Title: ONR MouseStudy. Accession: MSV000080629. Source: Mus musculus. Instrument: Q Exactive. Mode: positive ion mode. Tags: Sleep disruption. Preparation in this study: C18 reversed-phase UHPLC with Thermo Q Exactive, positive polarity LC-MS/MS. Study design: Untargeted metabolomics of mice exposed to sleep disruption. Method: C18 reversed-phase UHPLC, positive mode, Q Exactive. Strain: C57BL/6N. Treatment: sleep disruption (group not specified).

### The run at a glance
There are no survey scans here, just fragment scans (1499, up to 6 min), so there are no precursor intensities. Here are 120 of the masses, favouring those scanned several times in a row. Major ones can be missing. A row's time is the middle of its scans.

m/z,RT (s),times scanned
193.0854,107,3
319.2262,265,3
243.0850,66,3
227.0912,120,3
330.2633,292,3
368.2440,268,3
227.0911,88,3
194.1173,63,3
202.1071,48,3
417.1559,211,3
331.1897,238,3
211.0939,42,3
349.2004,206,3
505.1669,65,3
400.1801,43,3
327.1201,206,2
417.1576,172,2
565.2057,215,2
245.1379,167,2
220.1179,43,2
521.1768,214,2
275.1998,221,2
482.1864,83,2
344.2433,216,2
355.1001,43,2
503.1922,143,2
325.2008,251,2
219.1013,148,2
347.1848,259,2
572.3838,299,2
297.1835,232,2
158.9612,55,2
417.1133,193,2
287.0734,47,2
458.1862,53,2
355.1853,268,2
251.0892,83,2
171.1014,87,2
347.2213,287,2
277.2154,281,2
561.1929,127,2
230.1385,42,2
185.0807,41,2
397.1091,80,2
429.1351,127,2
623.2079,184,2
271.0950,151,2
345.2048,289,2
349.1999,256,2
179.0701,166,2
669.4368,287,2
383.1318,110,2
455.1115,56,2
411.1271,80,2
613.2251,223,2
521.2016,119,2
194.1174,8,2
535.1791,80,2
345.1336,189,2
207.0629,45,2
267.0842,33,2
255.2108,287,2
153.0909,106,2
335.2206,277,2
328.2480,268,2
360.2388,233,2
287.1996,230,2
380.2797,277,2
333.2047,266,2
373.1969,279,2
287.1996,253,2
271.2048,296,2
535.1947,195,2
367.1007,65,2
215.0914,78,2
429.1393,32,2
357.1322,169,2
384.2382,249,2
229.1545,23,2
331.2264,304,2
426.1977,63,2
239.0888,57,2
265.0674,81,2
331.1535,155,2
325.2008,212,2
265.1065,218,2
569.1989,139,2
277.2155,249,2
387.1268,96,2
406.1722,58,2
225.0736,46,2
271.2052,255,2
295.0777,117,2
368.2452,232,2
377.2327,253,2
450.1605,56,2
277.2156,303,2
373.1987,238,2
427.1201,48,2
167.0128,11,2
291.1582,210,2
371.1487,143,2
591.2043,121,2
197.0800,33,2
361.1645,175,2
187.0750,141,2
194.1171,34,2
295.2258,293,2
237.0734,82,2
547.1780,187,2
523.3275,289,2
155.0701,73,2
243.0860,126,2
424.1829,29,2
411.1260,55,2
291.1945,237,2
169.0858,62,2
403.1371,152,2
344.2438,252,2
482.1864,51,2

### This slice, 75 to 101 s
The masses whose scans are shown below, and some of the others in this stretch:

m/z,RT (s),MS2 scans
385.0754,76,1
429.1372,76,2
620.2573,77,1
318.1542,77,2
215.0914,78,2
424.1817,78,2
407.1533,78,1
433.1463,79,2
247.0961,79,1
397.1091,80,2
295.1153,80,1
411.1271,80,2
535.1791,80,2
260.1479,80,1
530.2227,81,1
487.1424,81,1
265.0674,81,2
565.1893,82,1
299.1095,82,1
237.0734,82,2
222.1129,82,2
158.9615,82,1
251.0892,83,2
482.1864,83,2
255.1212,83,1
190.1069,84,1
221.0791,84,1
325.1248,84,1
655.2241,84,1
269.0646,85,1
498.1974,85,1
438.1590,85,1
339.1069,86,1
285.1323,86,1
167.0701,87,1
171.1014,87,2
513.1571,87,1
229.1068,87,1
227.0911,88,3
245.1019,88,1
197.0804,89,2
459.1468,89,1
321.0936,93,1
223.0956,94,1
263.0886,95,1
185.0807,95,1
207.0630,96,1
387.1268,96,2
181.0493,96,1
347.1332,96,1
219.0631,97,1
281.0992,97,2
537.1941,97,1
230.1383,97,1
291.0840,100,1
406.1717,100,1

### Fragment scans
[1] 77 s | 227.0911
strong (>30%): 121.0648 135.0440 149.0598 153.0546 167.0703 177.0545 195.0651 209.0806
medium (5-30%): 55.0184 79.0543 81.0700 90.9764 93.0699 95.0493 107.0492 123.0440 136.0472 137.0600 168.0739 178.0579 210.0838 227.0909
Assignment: Ion C11H15O5+, likely [M+H]+ of C11H14O5; structure open. (p = 0.93).
Assigned peaks:
55.0184 C3H3O+
79.0543 C6H7+
81.0700 C6H9+
93.0699 C7H9+
95.0493 C6H7O+
107.0492 C7H7O+
123.0440 C7H7O2+
135.0440 C8H7O2+
149.0598 C9H9O2+
153.0546 C8H9O3+
167.0703 C9H11O3+
177.0545 C10H9O3+
195.0651 C10H11O4+
209.0806 C11H13O4+
227.0909 precursor

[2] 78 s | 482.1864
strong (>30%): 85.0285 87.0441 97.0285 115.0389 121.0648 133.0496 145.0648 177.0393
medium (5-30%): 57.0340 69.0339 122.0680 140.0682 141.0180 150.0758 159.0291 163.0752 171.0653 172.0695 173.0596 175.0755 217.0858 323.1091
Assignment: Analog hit: Darendoside A | OCC1OC(OCCc2ccc(O)cc2)C(OC2OCC(O)(CO)C2O)C(O)C1O | [M+NH4]+ | delta +31.9898 | +O2. Likely C19H28O13, observed as [M+NH4]+. The scaffold is a hypothesis.
Assigned peaks:
57.0340 C3H5O+
69.0339 C4H5O+
85.0285 C4H5O2+
87.0441 C4H7O2+
97.0285 C5H5O2+
115.0389 C5H7O3+
133.0496 C5H9O4+
141.0180 C6H5O4+
145.0648 C10H9O+
150.0758 C5H12NO4+
159.0291 C6H7O5+
163.0752 C10H11O2+
175.0755 C11H11O2+
177.0393 C6H9O6+
217.0858 C13H13O3+

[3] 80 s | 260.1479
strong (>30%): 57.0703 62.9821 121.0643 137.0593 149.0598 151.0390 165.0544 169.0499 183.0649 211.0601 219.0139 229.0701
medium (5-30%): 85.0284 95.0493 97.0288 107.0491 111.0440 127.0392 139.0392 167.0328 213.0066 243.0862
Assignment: Ion formula probably C12H22NO5+. This scan alone may not settle the call. (p = 0.68).
Assigned peaks:
57.0703 C4H9+
85.0284 C4H5O2+
95.0493 C6H7O+
97.0288 C5H5O2+
107.0491 C7H7O+
111.0440 C6H7O2+
127.0392 C6H7O3+
139.0392 C7H7O3+
149.0598 C9H9O2+
165.0544 C9H9O3+
183.0649 C9H11O4+

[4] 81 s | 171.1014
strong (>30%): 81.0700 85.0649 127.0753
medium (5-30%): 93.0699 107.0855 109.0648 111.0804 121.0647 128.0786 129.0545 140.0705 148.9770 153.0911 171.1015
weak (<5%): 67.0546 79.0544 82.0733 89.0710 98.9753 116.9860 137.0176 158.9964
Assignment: The ion is C9H15O3+. (p = 1.00).
Assigned peaks:
67.0546 C5H7+
79.0544 C6H7+
81.0700 C6H9+
85.0649 C5H9O+
93.0699 C7H9+
107.0855 C8H11+
109.0648 C7H9O+
111.0804 C7H11O+
127.0753 C7H11O2+
129.0545 C6H9O3+
153.0911 C9H13O2+
171.1015 precursor

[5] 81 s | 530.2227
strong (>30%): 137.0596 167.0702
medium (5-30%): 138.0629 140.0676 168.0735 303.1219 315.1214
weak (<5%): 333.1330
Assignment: Ion C24H36NO12+, likely [M+NH4]+ of C24H32O12; structure open. (p = 0.99).
Assigned peaks:
167.0702 C9H11O3+
303.1219 C17H19O5+

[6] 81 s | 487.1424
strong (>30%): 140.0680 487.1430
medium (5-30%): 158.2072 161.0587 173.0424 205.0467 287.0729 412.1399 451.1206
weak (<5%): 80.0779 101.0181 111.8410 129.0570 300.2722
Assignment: Elutes with scan 2, and together they fit one molecule, C19H28O13, as [M+NH4]+ there and [M+Na]+ here. So this ion is probably C19H28NaO13+.
Assigned peaks:
161.0587 C10H9O2+
173.0424 C5H10NaO5+
205.0467 C9H10NaO4+
287.0729 C10H16NaO8+
487.1430 precursor

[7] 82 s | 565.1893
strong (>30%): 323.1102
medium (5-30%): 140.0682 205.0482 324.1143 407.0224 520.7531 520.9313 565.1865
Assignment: Ion C25H34NaO13+, likely [M+Na]+ of C25H34O13; structure open. This scan alone may not settle the call. (p = 0.90).
Assigned peaks:
323.1102 C14H20NaO7+
407.0224 C15H12NaO12+
565.1865 precursor

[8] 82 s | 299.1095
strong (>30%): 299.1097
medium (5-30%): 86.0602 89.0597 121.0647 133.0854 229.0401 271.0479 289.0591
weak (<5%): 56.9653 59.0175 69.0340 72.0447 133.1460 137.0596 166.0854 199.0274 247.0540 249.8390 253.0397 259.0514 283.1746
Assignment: Small ions: 89.0597 C4H9O2+, 86.0602 C4H8NO+, 72.0447 C3H6NO+, 69.0340 C4H5O+. No confident formula. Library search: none.

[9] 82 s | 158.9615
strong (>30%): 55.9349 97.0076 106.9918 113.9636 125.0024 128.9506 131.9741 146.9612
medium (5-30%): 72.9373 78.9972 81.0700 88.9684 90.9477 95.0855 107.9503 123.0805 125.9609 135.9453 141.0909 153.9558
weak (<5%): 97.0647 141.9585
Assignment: Reads as salt cluster ion. (p = 0.80)

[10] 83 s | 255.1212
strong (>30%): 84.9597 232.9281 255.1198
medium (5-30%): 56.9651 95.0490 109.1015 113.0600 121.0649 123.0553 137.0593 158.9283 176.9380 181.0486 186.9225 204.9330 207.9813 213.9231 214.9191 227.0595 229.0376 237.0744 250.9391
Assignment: Reads as inorganic or metal-containing ion. This scan alone may not settle the call. (p = 0.74)

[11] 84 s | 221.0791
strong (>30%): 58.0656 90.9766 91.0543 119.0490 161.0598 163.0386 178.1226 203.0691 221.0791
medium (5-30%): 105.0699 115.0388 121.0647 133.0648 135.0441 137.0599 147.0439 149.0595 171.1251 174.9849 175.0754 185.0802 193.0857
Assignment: Ion formula probably C10H14NaO4+. This ion alone may not settle the call.

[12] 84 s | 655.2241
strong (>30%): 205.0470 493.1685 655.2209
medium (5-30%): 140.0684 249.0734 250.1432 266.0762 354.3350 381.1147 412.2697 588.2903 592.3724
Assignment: Ion C28H40NaO16+, likely [M+Na]+ of C28H40O16; structure open. (p = 0.89).
Assigned peaks:
205.0470 C9H10NaO4+
249.0734 C11H14NaO5+
266.0762 C11H15NaO6+•
381.1147 C16H22NaO9+
493.1685 C22H30NaO11+
655.2209 precursor

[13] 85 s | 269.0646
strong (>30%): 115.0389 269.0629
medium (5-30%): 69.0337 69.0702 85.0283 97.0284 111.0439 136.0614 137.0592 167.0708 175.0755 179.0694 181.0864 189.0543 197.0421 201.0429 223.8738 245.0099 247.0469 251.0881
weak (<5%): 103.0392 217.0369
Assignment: Small ions: 167.0708 C9H11O3+, 115.0389 C5H7O3+, 111.0439 C6H7O2+, 103.0392 C4H7O3+, 97.0284 C5H5O2+, 85.0283 C4H5O2+, 69.0702 C5H9+, 69.0337 C4H5O+. No confident formula. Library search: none.

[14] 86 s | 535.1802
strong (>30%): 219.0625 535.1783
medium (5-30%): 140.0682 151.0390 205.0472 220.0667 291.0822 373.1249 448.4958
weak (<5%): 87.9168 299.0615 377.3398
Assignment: Elutes with scan 5, and the two masses fit one molecule, C24H32O12, as [M+NH4]+ there and [M+Na]+ here. The ion is then C24H32NaO12+.
Assigned peaks:
151.0390 C8H7O3+
205.0472 C9H10NaO4+
219.0625 C10H12NaO4+
299.0615 C9H15O11+
373.1249 C18H22NaO7+
535.1783 precursor

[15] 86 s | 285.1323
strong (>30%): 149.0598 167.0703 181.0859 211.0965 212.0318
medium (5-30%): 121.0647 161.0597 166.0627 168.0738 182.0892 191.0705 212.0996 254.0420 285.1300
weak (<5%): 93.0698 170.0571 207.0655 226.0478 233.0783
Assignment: Ion C14H21O6+, likely [M+H]+ of C14H20O6; structure open. (p = 0.74).
Assigned peaks:
149.0598 C9H9O2+
167.0703 C9H11O3+
181.0859 C10H13O3+
191.0705 C11H11O3+
211.0965 C11H15O4+
285.1300 precursor

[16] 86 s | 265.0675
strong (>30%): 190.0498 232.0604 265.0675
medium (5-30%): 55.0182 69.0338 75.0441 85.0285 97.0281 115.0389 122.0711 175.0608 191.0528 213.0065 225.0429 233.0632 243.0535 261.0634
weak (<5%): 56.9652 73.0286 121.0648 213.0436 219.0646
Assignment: The ion is C11H14NaO6+. This ion alone may not settle the call. Some main peaks are unassigned, so the spectrum may be mixed.

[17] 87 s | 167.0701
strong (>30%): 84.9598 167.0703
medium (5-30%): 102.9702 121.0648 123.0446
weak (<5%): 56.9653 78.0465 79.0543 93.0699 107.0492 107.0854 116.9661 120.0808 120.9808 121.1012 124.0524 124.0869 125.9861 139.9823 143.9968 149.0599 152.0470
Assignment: The ion is C9H11O3+. This scan alone may not settle the call.

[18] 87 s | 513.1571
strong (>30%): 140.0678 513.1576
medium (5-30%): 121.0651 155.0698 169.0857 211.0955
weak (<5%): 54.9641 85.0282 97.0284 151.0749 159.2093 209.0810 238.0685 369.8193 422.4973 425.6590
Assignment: Small ions: 97.0284 C5H5O2+, 85.0282 C4H5O2+. No confident formula. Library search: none.

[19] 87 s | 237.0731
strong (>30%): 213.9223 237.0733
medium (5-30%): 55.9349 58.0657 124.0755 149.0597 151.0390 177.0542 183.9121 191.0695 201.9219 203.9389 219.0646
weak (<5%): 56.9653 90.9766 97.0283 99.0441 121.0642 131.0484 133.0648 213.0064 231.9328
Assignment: The ion is C10H14NaO5+. This ion alone may not settle the call.

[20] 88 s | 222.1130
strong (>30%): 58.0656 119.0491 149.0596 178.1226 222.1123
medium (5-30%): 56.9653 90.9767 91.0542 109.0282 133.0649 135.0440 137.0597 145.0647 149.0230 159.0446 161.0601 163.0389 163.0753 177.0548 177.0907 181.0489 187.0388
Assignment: Ion C12H16NO3+, likely [M+H]+ of C12H15NO3; structure open. This scan alone may not settle the call. (p = 0.75).
Assigned peaks:
58.0656 C3H8N+
91.0542 C7H7+
109.0282 C6H5O2+
119.0491 C8H7O+
133.0649 C9H9O+
135.0440 C8H7O2+
145.0647 C10H9O+
149.0230 C8H5O3+
149.0596 C9H9O2+
159.0446 C10H7O2+
161.0601 C10H9O2+
163.0389 C9H7O3+
163.0753 C10H11O2+
177.0548 C10H9O3+
177.0907 C11H13O2+
178.1226 C11H16NO+
222.1123 precursor

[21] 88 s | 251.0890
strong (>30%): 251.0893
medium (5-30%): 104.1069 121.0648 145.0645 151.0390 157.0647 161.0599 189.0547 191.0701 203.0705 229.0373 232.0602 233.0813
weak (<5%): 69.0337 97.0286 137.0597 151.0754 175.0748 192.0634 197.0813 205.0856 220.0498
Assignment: The ion is C11H16NaO5+. This ion alone may not settle the call.

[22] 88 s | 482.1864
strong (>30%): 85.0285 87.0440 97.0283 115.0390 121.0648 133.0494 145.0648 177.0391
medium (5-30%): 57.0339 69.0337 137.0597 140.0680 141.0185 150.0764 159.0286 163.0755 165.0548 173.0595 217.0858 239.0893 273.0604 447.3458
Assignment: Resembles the [M+NH4]+ spectrum of Darendoside A (OCC1OC(OCCc2ccc(O)cc2)C(OC2OCC(O)(CO)C2O)C(O)C1O, m/z 450.1970); the precursor differs by +O2. Ion C19H32NO13+, neutral C19H28O13. Probably two more oxygens; the site is not known. Treat the relationship as a lead only.
Assigned peaks:
57.0339 C3H5O+
69.0337 C4H5O+
85.0285 C4H5O2+
87.0440 C4H7O2+
97.0283 C5H5O2+
115.0390 C5H7O3+
133.0494 C5H9O4+
141.0185 C6H5O4+
145.0648 C10H9O+
150.0764 C5H12NO4+
159.0286 C6H7O5+
163.0755 C10H11O2+
177.0391 C6H9O6+
217.0858 C13H13O3+

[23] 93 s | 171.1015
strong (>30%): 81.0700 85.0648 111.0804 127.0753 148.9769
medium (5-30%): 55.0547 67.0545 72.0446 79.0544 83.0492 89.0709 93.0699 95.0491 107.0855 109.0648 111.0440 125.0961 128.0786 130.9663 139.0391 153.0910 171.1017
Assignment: The ion is C9H15O3+. (p = 1.00).
Assigned peaks:
55.0547 C4H7+
67.0545 C5H7+
79.0544 C6H7+
81.0700 C6H9+
83.0492 C5H7O+
85.0648 C5H9O+
93.0699 C7H9+
95.0491 C6H7O+
107.0855 C8H11+
109.0648 C7H9O+
111.0440 C6H7O2+
111.0804 C7H11O+
125.0961 C8H13O+
127.0753 C7H11O2+
153.0910 C9H13O2+
171.1017 precursor

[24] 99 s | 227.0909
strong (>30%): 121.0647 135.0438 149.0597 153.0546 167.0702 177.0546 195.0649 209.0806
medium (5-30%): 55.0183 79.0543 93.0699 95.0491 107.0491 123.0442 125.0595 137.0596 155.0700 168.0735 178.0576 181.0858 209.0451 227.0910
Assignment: The ion is C11H15O5+. (p = 1.00).
Assigned peaks:
55.0183 C3H3O+
79.0543 C6H7+
93.0699 C7H9+
95.0491 C6H7O+
107.0491 C7H7O+
123.0442 C7H7O2+
125.0595 C7H9O2+
135.0438 C8H7O2+
149.0597 C9H9O2+
153.0546 C8H9O3+
155.0700 C8H11O3+
167.0702 C9H11O3+
177.0546 C10H9O3+
181.0858 C10H13O3+
195.0649 C10H11O4+
209.0806 C11H13O4+
227.0910 precursor

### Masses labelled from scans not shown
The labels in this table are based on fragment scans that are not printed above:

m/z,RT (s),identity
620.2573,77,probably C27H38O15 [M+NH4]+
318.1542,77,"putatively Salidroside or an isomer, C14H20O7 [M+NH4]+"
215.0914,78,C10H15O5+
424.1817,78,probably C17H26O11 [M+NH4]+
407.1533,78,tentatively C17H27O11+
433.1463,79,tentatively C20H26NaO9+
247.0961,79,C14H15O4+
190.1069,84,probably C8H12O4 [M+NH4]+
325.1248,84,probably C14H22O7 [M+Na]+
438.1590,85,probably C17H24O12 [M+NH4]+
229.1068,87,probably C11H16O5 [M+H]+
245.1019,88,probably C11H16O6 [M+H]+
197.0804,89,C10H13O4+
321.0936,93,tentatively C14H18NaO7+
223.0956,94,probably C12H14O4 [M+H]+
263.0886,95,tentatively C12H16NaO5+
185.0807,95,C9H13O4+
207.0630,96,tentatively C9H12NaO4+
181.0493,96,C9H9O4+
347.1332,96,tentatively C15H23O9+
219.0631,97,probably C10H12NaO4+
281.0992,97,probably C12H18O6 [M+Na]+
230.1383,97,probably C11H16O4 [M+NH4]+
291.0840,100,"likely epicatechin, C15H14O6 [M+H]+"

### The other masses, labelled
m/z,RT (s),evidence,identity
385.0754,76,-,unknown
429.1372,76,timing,probably [M+Na]+ of the molecule that gives 424.1817 (C17H26O11)
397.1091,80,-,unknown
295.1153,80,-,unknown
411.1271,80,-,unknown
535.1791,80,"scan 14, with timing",probably [M+Na]+ of the molecule that gives 530.2227 (C24H32O12)
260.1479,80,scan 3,tentatively C12H22NO5+
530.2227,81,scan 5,probably C24H32O12 [M+NH4]+
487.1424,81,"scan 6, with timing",probably [M+Na]+ of the molecule that gives 482.1864 (C19H28O13)
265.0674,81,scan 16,probably C11H14NaO6+ (the spectrum may be mixed)
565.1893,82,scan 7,probably C25H34O13 [M+Na]+
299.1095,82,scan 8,unknown
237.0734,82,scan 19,probably C10H14NaO5+
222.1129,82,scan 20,probably C12H15NO3 [M+H]+
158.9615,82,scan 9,probably a salt cluster ion
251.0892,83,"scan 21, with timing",probably [M+Na]+ of the molecule that gives 229.1068 (C11H16O5)
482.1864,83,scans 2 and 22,probably C19H28O13 [M+NH4]+
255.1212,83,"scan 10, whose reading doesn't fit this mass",unknown
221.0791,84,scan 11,tentatively C10H14NaO4+
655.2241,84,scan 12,probably C28H40O16 [M+Na]+
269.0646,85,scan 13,unknown
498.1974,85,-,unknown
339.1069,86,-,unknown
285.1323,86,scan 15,probably C14H20O6 [M+H]+
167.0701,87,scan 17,probably C9H11O3+
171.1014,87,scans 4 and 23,C9H15O3+
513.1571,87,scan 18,unknown
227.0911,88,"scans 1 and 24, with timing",probably [M+H-H2O]+ of the molecule that gives 245.1019 (C11H16O6)
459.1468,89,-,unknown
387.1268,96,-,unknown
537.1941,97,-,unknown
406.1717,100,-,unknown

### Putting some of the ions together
- At 78 s, 2 masses probably come from one molecule, C17H26O11: 424.1817 [M+NH4]+ and 429.1372 [M+Na]+.
- At 81 s, 2 masses probably come from one molecule, C24H32O12: 530.2227 [M+NH4]+ and 535.1791 [M+Na]+.
- At 83 s, 2 masses probably come from one molecule, C19H28O13: 482.1864 [M+NH4]+ and 487.1424 [M+Na]+.
- At 87 s, 2 masses probably come from one molecule, C11H16O5: 229.1068 [M+H]+ and 251.0892 [M+Na]+.
- At 88 s, 2 masses probably come from one molecule, C11H16O6: 245.1019 [M+H]+ and 227.0911 [M+H-H2O]+.